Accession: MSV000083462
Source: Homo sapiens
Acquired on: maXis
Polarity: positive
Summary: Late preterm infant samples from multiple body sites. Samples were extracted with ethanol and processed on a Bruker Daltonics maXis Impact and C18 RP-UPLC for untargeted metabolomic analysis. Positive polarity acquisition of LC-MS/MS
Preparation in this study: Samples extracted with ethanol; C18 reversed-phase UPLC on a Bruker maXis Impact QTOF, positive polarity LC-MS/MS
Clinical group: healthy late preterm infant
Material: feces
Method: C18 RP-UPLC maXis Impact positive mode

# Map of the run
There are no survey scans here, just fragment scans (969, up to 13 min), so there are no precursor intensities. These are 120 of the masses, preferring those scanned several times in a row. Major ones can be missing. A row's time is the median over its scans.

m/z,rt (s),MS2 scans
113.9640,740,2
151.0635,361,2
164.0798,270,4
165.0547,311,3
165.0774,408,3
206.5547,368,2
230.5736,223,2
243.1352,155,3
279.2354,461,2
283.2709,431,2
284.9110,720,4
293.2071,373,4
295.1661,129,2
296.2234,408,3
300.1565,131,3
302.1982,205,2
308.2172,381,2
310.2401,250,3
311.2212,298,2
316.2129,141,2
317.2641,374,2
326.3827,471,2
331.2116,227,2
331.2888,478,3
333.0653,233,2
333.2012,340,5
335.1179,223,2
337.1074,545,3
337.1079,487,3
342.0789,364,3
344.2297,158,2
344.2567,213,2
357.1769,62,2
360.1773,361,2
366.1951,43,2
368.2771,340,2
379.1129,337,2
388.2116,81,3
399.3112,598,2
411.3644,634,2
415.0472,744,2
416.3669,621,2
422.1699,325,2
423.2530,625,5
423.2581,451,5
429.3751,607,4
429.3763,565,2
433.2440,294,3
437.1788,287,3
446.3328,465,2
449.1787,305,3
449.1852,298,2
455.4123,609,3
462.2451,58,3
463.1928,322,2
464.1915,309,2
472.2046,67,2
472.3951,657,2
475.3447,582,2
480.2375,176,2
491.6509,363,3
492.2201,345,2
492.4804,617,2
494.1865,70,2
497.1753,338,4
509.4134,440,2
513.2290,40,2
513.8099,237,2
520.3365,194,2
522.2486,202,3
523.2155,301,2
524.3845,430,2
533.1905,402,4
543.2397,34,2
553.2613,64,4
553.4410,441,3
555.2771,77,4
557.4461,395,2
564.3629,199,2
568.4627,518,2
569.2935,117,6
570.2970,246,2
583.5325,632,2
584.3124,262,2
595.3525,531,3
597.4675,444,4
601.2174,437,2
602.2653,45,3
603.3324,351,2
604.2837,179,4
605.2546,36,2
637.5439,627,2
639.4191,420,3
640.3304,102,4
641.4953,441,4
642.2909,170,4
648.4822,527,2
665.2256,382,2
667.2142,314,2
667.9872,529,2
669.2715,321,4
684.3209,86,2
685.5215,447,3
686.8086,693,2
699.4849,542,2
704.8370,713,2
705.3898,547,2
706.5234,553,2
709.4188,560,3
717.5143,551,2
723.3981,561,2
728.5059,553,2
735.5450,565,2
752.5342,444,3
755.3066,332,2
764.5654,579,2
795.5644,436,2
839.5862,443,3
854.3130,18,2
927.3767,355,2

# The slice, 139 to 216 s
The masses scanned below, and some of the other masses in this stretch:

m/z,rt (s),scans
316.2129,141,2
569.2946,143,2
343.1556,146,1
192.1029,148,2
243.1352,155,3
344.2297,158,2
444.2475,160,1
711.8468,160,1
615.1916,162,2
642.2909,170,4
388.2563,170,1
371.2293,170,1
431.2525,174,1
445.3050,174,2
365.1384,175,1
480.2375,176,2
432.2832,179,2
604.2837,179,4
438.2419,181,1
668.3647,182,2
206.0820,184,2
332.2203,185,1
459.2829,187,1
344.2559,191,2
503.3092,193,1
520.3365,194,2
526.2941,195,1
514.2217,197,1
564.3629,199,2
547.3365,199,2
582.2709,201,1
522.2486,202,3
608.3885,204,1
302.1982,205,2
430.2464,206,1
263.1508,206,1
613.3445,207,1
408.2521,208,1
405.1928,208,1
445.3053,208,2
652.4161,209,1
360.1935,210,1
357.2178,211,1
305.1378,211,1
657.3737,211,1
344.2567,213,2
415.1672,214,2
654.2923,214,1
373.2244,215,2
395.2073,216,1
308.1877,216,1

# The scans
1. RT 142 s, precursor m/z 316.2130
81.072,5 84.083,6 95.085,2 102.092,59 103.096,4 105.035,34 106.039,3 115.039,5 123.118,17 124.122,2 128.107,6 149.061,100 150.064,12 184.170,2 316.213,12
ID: Likely formula C16H29NO5 ([M+H]+, ion C16H30NO5+). A better scan would help confirm this. (p = 0.85).
Annotated peaks: 84.083 C5H10N+ | 102.092 C5H12NO+ | 105.035 C7H5O+ | 115.039 C5H7O3+ | 123.118 C9H15+ | 128.107 C7H14NO+ | 149.061 C9H9O2+ | 316.213 C16H30NO5+ (precursor)
Chance of each structure for C16H29NO5 [M+H]+: COC(=O)CCC(=O)OCCN1C(C)(C)CC(O)CC1(C)C (0.09) | CC1(C)CC(OC(=O)CCCC(=O)O)CC(C)(C)N1CCO (in silico) (0.03) | not listed (0.88)

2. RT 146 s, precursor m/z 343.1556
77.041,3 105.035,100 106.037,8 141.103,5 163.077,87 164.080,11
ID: Tentatively Di(propylene glycol) dibenzoate, CC(COCC(C)OC(=O)c1ccccc1)OC(=O)c1ccccc1 (C20H22O5, [M+H]+). (p = 0.61).
Annotated peaks: 105.035 C7H5O+ | 163.077 C10H11O2+
Chance of each structure for C20H22O5 [M+H]+: Di(propylene glycol) dibenzoate, CC(COCC(C)OC(=O)c1ccccc1)OC(=O)c1ccccc1 (0.61) | 2-(2-benzoyloxypropoxy)propyl benzoate, CC(COC(=O)c1ccccc1)OCC(C)OC(=O)c1ccccc1 (0.11) | 3-(3-benzoyloxypropoxy)propyl benzoate, O=C(OCCCOCCCOC(=O)c1ccccc1)c1ccccc1 (0.10) | 2-(1-benzoyloxypropan-2-yloxy)propyl benzoate, CC(COC(=O)c1ccccc1)OC(C)COC(=O)c1ccccc1 (0.09) | not listed (0.09)

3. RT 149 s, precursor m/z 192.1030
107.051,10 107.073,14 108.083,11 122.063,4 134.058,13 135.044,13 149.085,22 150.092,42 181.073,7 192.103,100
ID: Composition C11H14NO2+; not identified further. (p = 1.00).
Annotated peaks: 107.051 C7H7O+ loss of C4H7NO | 135.044 C8H7O2+ loss of C3H7N | 150.092 C9H12NO+ loss of C2H2O | 192.103 C11H14NO2+ (precursor)

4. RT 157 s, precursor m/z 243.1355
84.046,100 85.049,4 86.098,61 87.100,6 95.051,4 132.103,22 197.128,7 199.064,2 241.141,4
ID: Composition C11H19N2O4+; not identified further. (p = 1.00). Class: Carboxylic acids and derivatives.
Annotated peaks: 84.046 C4H6NO+ | 86.098 C5H12N+ | 132.103 C6H14NO2+

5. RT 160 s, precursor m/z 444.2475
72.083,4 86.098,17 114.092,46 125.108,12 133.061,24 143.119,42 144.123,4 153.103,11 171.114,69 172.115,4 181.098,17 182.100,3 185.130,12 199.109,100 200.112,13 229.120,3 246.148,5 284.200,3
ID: Likely formula C19H33N5O7 ([M+H]+, ion C19H34N5O7+). (p = 0.82).
Annotated peaks: 72.083 C4H10N+ | 86.098 C5H12N+ | 114.092 C6H12NO+ | 125.108 C7H13N2+ | 133.061 C4H9N2O3+ | 143.119 C7H15N2O+ | 153.103 C8H13N2O+ | 171.114 C8H15N2O2+ | 181.098 C9H13N2O2+ | 185.130 C9H17N2O2+ | 199.109 C9H15N2O3+ | 246.148 C10H20N3O4+

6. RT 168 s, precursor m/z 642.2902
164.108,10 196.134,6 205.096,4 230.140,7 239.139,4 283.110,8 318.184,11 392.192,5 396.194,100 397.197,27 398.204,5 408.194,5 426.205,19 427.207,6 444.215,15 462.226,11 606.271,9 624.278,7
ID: Tentative composition C29H44N3O13+. (p = 0.53).
Annotated peaks: 164.108 C10H14NO+ | 196.134 C11H18NO2+ | 230.140 C11H20NO4+ | 239.139 C12H19N2O3+ | 283.110 C16H15N2O3+ | 318.184 C17H24N3O3+ | 398.204 C16H32NO10+ | 444.215 C23H30N3O6+ | 462.226 C23H32N3O7+ | 606.271 C29H40N3O11+ loss of 2 H2O | 624.278 C29H42N3O12+ loss of H2O

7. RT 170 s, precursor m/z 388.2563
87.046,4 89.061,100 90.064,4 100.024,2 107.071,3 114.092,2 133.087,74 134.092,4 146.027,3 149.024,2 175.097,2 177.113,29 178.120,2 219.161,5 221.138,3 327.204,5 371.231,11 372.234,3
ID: [M+NH4]+ of C16H34O9, probably Octaethylene glycol, OCCOCCOCCOCCOCCOCCOCCOCCO. (p = 0.89).
Annotated peaks: 87.046 C4H7O2+ | 89.061 C4H9O2+ | 133.087 C6H13O3+ | 177.113 C8H17O4+ | 327.204 C14H31O8+ loss of C2H7NO | 371.231 C16H35O9+ loss of NH3
Chance of each structure for C16H34O9 [M+NH4]+: Octaethylene glycol, OCCOCCOCCOCCOCCOCCOCCOCCO (0.89) | not listed (0.11)

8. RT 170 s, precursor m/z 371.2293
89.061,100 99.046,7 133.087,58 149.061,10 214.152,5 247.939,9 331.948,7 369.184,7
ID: Appears at about the same time as scan 7, and together they fit one molecule, C16H34O9, as [M+NH4]+ there and [M+H]+ here. [M+H]+ of C16H34O9, probably Octaethylene glycol, OCCOCCOCCOCCOCCOCCOCCOCCO. (p = 0.86).
Annotated peaks: 89.061 C4H9O2+ | 99.046 C5H7O2+ | 133.087 C6H13O3+ | 149.061 C9H9O2+
Chance of each structure for C16H34O9 [M+H]+: Octaethylene glycol, OCCOCCOCCOCCOCCOCCOCCOCCO (0.86) | not listed (0.14)

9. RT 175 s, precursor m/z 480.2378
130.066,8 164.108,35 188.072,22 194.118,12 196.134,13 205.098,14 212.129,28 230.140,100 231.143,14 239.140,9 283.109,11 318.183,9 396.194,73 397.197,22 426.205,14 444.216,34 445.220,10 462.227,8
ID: Likely formula C23H33N3O8 ([M+H]+, ion C23H34N3O8+). (p = 0.94). Class: Carboxylic acids and derivatives.
Annotated peaks: 130.066 C9H8N+ | 164.108 C10H14NO+ | 188.072 C11H10NO2+ | 194.118 C11H16NO2+ | 196.134 C11H18NO2+ | 205.098 C11H13N2O2+ | 212.129 C11H18NO3+ | 230.140 C11H20NO4+ | 239.140 C12H19N2O3+ | 318.183 C17H24N3O3+ | 396.194 C22H26N3O4+ | 426.205 C23H28N3O5+ loss of 3 H2O | 444.216 C23H30N3O6+ loss of 2 H2O | 462.227 C23H32N3O7+ loss of H2O
Chance of each structure for C23H33N3O8 [M+H]+: CC(C)CC(NCC(=O)C(O)C(O)C(O)CO)C(=O)NC(Cc1c[nH]c2ccccc12)C(=O)O (in silico) (0.15) | CCC(C)C(NCC(=O)C(O)C(O)C(O)CO)C(=O)NC(Cc1c[nH]c2ccccc12)C(=O)O (in silico) (0.04) | not listed (0.81)

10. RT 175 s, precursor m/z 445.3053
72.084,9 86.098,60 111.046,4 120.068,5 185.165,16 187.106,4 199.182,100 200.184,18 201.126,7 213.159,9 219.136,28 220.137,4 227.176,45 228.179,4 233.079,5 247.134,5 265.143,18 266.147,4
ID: Likely formula C21H40N4O6 ([M+H]+, ion C21H41N4O6+). (p = 0.98). Class: Polypeptides.
Annotated peaks: 86.098 C5H12N+ | 111.046 C6H7O2+ | 185.165 C10H21N2O+ | 199.182 C11H23N2O+ | 201.126 C9H17N2O3+ | 219.136 C9H19N2O4+ | 227.176 C12H23N2O2+ | 233.079 C8H13N2O6+ | 265.143 C10H21N2O6+

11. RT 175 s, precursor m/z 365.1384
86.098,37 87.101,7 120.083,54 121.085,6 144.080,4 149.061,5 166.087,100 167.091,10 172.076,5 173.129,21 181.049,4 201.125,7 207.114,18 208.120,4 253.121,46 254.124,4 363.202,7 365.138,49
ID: Small ions: 120.083 C8H10N+, 86.098 C5H12N+.

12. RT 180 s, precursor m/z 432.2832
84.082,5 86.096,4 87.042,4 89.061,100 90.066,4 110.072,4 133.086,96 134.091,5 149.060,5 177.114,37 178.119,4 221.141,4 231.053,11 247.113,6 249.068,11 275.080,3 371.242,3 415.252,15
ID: [M+NH4]+ of C18H38O10, probably Nonaethylene glycol, OCCOCCOCCOCCOCCOCCOCCOCCOCCO. (p = 0.85).
Annotated peaks: 89.061 C4H9O2+ | 133.086 C6H13O3+ | 149.060 C9H9O2+ | 177.114 C8H17O4+ | 221.141 C10H21O5+
Chance of each structure for C18H38O10 [M+NH4]+: Nonaethylene glycol, OCCOCCOCCOCCOCCOCCOCCOCCOCCO (0.85) | not listed (0.15)

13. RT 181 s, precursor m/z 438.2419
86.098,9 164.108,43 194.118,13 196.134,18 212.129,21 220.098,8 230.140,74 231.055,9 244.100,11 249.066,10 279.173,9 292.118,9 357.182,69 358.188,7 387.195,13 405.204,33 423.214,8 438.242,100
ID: Tentative composition C25H32N3O4+. (p = 0.53).
Annotated peaks: 86.098 C5H12N+ | 164.108 C10H14NO+ | 194.118 C11H16NO2+ | 196.134 C11H18NO2+ | 212.129 C11H18NO3+ | 220.098 C12H14NO3+ | 230.140 C11H20NO4+ | 244.100 C14H14NO3+ | 249.066 C15H9N2O2+ | 279.173 C15H23N2O3+ | 357.182 C20H25N2O4+ loss of C5H7N | 438.242 C25H32N3O4+ (precursor)

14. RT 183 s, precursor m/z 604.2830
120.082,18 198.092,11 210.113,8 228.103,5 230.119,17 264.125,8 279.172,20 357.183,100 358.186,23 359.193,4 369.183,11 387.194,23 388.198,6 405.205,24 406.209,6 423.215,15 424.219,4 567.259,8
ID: Small ions: 120.082 C8H10N+. Ranked ion formulas (unconfirmed): C28H46NO11S+, score 0.16.

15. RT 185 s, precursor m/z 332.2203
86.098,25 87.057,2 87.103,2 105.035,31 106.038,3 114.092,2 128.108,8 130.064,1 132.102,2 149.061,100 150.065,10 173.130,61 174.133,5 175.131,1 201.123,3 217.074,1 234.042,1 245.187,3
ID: Likely formula C15H29N3O5 ([M+H]+, ion C15H30N3O5+). (p = 0.98).
Annotated peaks: 86.098 C5H12N+ | 105.035 C7H5O+ | 128.108 C7H14NO+ | 149.061 C9H9O2+ | 173.130 C8H17N2O2+
Chance of each structure for C15H29N3O5 [M+H]+: Ser-Leu-Leu, CC(C)CC(NC(=O)C(CC(C)C)NC(=O)C(N)CO)C(=O)O (0.15) | Ser-Ile-Leu, CCC(C)C(NC(=O)C(N)CO)C(=O)NC(CC(C)C)C(=O)O (0.05) | Ser-Leu-Ile, CCC(C)C(NC(=O)C(CC(C)C)NC(=O)C(N)CO)C(=O)O (0.04) | Ser-Ile-Ile, CCC(C)C(NC(=O)C(NC(=O)C(N)CO)C(C)CC)C(=O)O (0.04) | not listed (0.72)

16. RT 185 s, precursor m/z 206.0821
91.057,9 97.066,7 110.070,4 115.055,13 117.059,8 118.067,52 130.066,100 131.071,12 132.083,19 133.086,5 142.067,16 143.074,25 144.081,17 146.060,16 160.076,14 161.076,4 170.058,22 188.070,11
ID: Indolelactic acid, C11H11NO3, [M+H]+, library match (level 2). SMILES O=C(O)C(O)Cc1c[nH]c2ccccc12.
Annotated peaks: 115.055 C9H7+ loss of C2H5NO3 | 118.067 C8H8N+ loss of C3H4O3 | 130.066 C9H8N+ indolylmethyl (quinolinium) | 132.083 C9H10N+ loss of C2H2O3 | 142.067 C10H8N+ loss of CH2O2 + H2O | 144.081 C10H10N+ loss of CH2O3 | 146.060 C9H8NO+ loss of C2H4O2 | 160.076 C10H10NO+ loss of CH2O2

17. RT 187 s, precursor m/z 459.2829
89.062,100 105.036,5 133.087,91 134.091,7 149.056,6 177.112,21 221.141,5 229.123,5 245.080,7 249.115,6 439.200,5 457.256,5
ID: [M+H]+ of C20H42O11, probably decaethylene glycol, OCCOCCOCCOCCOCCOCCOCCOCCOCCOCCO. (p = 0.88).
Annotated peaks: 89.062 C4H9O2+ | 105.036 C7H5O+ | 133.087 C6H13O3+ | 177.112 C8H17O4+ | 221.141 C10H21O5+ | 229.123 C15H17O2+ | 249.115 C14H17O4+
Chance of each structure for C20H42O11 [M+H]+: decaethylene glycol, OCCOCCOCCOCCOCCOCCOCCOCCOCCOCCO (0.88) | not listed (0.12)

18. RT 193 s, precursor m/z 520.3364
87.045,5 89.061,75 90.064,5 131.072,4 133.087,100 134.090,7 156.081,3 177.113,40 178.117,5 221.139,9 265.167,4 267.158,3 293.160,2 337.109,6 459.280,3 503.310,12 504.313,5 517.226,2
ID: C22H46O12, seen as [M+NH4]+. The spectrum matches undecaethylene glycol, OCCOCCOCCOCCOCCOCCOCCOCCOCCOCCOCCO (MSI level 2).
Annotated peaks: 87.045 C4H7O2+ | 89.061 C4H9O2+ | 131.072 C6H11O3+ | 133.087 C6H13O3+ | 177.113 C8H17O4+ | 221.139 C10H21O5+ | 503.310 C22H47O12+ loss of NH3

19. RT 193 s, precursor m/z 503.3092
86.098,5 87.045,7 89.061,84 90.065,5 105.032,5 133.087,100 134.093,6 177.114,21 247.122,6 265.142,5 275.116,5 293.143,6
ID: Comes out with scan 18, and together they fit one molecule, C22H46O12, as [M+NH4]+ there and [M+H]+ here. undecaethylene glycol, C22H46O12, [M+H]+, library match (level 2). SMILES OCCOCCOCCOCCOCCOCCOCCOCCOCCOCCOCCO.
Annotated peaks: 87.045 C4H7O2+ | 89.061 C4H9O2+ | 133.087 C6H13O3+ | 177.114 C8H17O4+

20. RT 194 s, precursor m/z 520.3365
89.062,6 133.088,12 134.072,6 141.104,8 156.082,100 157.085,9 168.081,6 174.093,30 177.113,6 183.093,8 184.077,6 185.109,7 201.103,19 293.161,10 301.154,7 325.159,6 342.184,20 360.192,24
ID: Tentative composition C22H50NO12+. A better scan would help confirm this. (p = 0.72).
Annotated peaks: 89.062 C4H9O2+ | 133.088 C6H13O3+ | 156.082 C11H10N+ | 168.081 C12H10N+ | 174.093 C11H12NO+ | 177.113 C8H17O4+ | 184.077 C12H10NO+ | 301.154 C11H25O9+ | 360.192 C13H30NO10+

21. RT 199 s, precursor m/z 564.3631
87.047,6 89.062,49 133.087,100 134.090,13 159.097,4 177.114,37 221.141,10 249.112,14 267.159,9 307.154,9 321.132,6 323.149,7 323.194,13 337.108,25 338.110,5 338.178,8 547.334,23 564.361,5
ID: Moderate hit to dodecaethylene glycol, OCCOCCOCCOCCOCCOCCOCCOCCOCCOCCOCCOCCO; C24H50O13 as [M+NH4]+. The formula is firmer than the structure.
Annotated peaks: 89.062 C4H9O2+ | 133.087 C6H13O3+ | 177.114 C8H17O4+ | 221.141 C10H21O5+ | 547.334 C24H51O13+ loss of NH3 | 564.361 C24H54NO13+ (precursor)

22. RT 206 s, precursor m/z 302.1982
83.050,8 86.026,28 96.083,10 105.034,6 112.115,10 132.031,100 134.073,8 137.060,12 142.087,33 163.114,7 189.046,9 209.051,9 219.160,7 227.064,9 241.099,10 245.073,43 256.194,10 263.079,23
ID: Likely formula C15H27NO5 ([M+H]+, ion C15H28NO5+). (p = 0.94).
Annotated peaks: 83.050 C5H7O+ | 86.026 C3H4NO2+ | 105.034 C7H5O+ | 132.031 C4H6NO4+ | 137.060 C8H9O2+ | 142.087 C7H12NO2+ | 163.114 C11H15O+ | 219.160 C11H23O4+ loss of C4H5NO | 256.194 C14H26NO3+ loss of CH2O2

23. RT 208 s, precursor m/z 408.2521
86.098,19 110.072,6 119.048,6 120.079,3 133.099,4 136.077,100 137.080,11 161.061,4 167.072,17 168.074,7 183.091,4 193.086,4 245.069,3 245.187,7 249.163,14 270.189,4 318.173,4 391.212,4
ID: [M+H]+ of C21H33N3O5; a weak lead is Tyr-Leu-Ile, CCC(C)C(NC(=O)C(CC(C)C)NC(=O)C(N)Cc1ccc(O)cc1)C(=O)O or something close to it. (p = 0.52).
Annotated peaks: 86.098 C5H12N+ | 110.072 C5H8N3+ | 136.077 C8H10NO+ | 167.072 C9H11O3+ | 245.187 C12H25N2O3+ | 249.163 C14H21N2O2+ | 270.189 C18H24NO+
Chance of each structure for C21H33N3O5 [M+H]+: Tyr-Leu-Leu, CC(C)CC(NC(=O)C(CC(C)C)NC(=O)C(N)Cc1ccc(O)cc1)C(=O)O (0.04) | Tyr-Leu-Ile, CCC(C)C(NC(=O)C(CC(C)C)NC(=O)C(N)Cc1ccc(O)cc1)C(=O)O (0.04) | Neurotensin 11-13, CCC(C)C(NC(=O)C(N)Cc1ccc(O)cc1)C(=O)NC(CC(C)C)C(=O)O (0.03) | Leu-Tyr-Ile, CCC(C)C(NC(=O)C(Cc1ccc(O)cc1)NC(=O)C(N)CC(C)C)C(=O)O (0.03) | not listed (0.86)

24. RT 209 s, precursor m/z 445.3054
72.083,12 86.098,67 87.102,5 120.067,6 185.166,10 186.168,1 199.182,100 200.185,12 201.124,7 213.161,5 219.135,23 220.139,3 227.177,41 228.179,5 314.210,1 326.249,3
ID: Likely formula C21H40N4O6 ([M+H]+, ion C21H41N4O6+). (p = 0.99).
Annotated peaks: 86.098 C5H12N+ | 120.067 C4H10NO3+ | 185.166 C10H21N2O+ | 199.182 C11H23N2O+ | 201.124 C9H17N2O3+ | 213.161 C11H21N2O2+ | 219.135 C9H19N2O4+ | 227.177 C12H23N2O2+

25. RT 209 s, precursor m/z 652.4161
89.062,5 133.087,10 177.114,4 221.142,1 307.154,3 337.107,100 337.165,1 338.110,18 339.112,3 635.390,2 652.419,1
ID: Tentative composition C28H62NO15+.

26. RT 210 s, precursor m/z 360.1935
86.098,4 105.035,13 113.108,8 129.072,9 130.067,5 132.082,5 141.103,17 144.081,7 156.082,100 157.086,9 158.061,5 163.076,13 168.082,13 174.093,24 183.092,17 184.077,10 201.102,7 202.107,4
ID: Tentative composition C19H26N3O4+. (p = 0.59).
Annotated peaks: 105.035 C7H5O+ | 113.108 C6H13N2+ | 129.072 C10H9+ | 130.067 C9H8N+ | 132.082 C9H10N+ | 141.103 C7H13N2O+ | 144.081 C10H10N+ | 156.082 C11H10N+ | 158.061 C10H8NO+ | 163.076 C10H11O2+ | 168.082 C12H10N+ | 174.093 C11H12NO+ | 183.092 C12H11N2+ | 184.077 C12H10NO+ | 201.102 C12H13N2O+
Chance of each structure for C19H25N3O4 [M+H]+: CCC(C)C(NC(=O)C1Cc2c([nH]c3ccccc23)C(CO)N1)C(=O)O (in silico) (0.08) | CC(C)CC(NC(=O)C1Cc2c([nH]c3ccccc23)C(CO)N1)C(=O)O (in silico) (0.06) | not listed (0.86)

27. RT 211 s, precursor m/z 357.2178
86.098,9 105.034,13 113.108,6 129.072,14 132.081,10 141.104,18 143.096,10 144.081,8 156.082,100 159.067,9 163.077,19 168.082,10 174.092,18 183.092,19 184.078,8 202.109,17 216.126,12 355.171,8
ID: Small ions: 113.108 C6H13N2+, 86.098 C5H12N+.

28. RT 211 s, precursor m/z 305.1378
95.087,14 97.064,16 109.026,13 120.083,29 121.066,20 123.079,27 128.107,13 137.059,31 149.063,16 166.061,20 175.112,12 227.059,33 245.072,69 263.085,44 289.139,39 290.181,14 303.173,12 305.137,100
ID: Small ions: 120.083 C8H10N+, 95.087 C7H11+.

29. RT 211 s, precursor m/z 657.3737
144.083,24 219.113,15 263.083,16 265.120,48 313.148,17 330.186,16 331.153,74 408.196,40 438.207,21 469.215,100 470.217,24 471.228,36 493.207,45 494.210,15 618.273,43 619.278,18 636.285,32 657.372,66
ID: Tentative composition C28H58NaO15+. Another ion of the same compound would help confirm this.

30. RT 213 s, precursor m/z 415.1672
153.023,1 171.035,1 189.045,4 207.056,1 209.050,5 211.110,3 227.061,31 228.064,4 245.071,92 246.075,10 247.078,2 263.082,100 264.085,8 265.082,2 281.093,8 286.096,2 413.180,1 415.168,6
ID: Tentative composition C30H23O2+. Possibly formed in the source. Some main peaks are unassigned, so the spectrum may be mixed.

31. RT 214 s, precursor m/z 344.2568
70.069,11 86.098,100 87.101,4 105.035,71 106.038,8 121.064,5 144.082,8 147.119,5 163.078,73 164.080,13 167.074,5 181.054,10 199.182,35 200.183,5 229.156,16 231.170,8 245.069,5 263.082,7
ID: Likely formula C17H33N3O4 ([M+H]+, ion C17H34N3O4+). (p = 0.97).
Annotated peaks: 86.098 C5H12N+ | 105.035 C7H5O+ | 144.082 C10H10N+ | 147.119 C11H15+ | 163.078 C10H11O2+ | 199.182 C11H23N2O+ | 229.156 C11H21N2O3+ | 231.170 C11H23N2O3+
Chance of each structure for C17H33N3O4 [M+H]+: Leu-Leu-Val, CC(C)CC(N)C(=O)NC(CC(C)C)C(=O)NC(C(=O)O)C(C)C (0.06) | Ile-Leu-Val, CCC(C)C(N)C(=O)NC(CC(C)C)C(=O)NC(C(=O)O)C(C)C (0.03) | Leu-Ile-Val, CCC(C)C(NC(=O)C(N)CC(C)C)C(=O)NC(C(=O)O)C(C)C (0.03) | not listed (0.88)

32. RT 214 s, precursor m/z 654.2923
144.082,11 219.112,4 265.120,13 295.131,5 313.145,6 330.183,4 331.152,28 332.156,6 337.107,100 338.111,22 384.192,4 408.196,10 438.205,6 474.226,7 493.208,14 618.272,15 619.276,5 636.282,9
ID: Precursor loses 2 H2O to 618.272. Ranked ion formulas (unconfirmed): C35H44NO11+, score 0.41; C33H45NNaO11+, score 0.38.

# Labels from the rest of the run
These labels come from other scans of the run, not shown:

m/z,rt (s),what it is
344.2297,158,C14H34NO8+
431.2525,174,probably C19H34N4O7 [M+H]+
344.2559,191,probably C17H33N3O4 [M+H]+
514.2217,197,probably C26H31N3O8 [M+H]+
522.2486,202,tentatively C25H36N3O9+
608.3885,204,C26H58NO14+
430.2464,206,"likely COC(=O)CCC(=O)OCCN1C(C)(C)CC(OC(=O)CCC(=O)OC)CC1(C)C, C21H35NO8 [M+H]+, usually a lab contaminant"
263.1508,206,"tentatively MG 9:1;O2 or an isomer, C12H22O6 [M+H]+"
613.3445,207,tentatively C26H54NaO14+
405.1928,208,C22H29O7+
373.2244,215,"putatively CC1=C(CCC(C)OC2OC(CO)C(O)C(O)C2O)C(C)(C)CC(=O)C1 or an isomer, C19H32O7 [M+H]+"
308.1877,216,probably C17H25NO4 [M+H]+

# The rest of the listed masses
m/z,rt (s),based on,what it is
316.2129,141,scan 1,probably C16H29NO5 [M+H]+
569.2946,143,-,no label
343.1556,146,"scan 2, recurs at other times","tentatively Di(propylene glycol) dibenzoate, C20H22O5 [M+H]+, usually a lab contaminant (perhaps background, or a peak's tail)"
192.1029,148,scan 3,C11H14NO2+
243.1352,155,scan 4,C11H19N2O4+
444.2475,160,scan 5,probably C19H33N5O7 [M+H]+
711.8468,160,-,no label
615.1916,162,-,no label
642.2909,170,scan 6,tentatively C29H44N3O13+
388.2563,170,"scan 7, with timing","probably [M+NH4]+ of the molecule that gives 371.2293 (likely Octaethylene glycol), usually a lab contaminant"
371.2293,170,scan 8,"likely Octaethylene glycol, C16H34O9 [M+H]+, usually a lab contaminant"
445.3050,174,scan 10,probably C21H40N4O6 [M+H]+
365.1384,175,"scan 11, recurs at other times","no label (perhaps background, or a peak's tail)"
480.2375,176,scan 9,probably C23H33N3O8 [M+H]+
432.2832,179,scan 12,"likely Nonaethylene glycol, C18H38O10 [M+NH4]+, usually a lab contaminant"
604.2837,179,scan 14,no label
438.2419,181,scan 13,tentatively C25H32N3O4+
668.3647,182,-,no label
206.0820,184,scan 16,"putatively Indolelactic acid, C11H11NO3 [M+H]+"
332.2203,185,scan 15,probably C15H29N3O5 [M+H]+
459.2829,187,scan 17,"likely decaethylene glycol, C20H42O11 [M+H]+, usually a lab contaminant"
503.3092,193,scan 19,"putatively undecaethylene glycol, C22H46O12 [M+H]+, usually a lab contaminant"
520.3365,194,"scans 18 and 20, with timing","probably [M+NH4]+ of the molecule that gives 503.3092 (putatively undecaethylene glycol), usually a lab contaminant"
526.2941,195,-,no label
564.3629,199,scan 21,"tentatively dodecaethylene glycol or an isomer, C24H50O13 [M+NH4]+, usually a lab contaminant"
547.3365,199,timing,"probably [M+H]+ of the molecule that gives 564.3629 (tentatively dodecaethylene glycol or an isomer), usually a lab contaminant"
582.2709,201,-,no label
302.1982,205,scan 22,probably C15H27NO5 [M+H]+
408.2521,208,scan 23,"tentatively Tyr-Leu-Ile or an isomer, C21H33N3O5 [M+H]+"
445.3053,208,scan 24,probably C21H40N4O6 [M+H]+
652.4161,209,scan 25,tentatively C28H62NO15+
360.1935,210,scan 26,tentatively C19H26N3O4+
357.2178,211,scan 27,no label
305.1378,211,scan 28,no label
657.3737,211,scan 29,tentatively C28H58NaO15+
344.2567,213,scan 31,probably C17H33N3O4 [M+H]+
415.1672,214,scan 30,tentatively C30H23O2+ (the spectrum may be mixed)
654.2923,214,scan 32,no label
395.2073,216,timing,probably [M+Na]+ of the molecule that gives 373.2244 (C19H32O7)

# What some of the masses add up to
- At 170 s, 2 masses probably come from one molecule, likely Octaethylene glycol (C16H34O9), usually a lab contaminant: 371.2293 [M+H]+ and 388.2563 [M+NH4]+.
- At 193 s, 2 masses probably come from one molecule, putatively undecaethylene glycol (C22H46O12), usually a lab contaminant: 503.3092 [M+H]+ and 520.3365 [M+NH4]+.
- At 199 s, 2 masses probably come from one molecule, tentatively dodecaethylene glycol or an isomer (C24H50O13), usually a lab contaminant: 564.3629 [M+NH4]+ and 547.3365 [M+H]+.
- At 215 s, 2 masses probably come from one molecule, putatively CC1=C(CCC(C)OC2OC(CO)C(O)C(O)C2O)C(C)(C)CC(=O)C1 or an isomer (C19H32O7): 373.2244 [M+H]+ and 395.2073 [M+Na]+.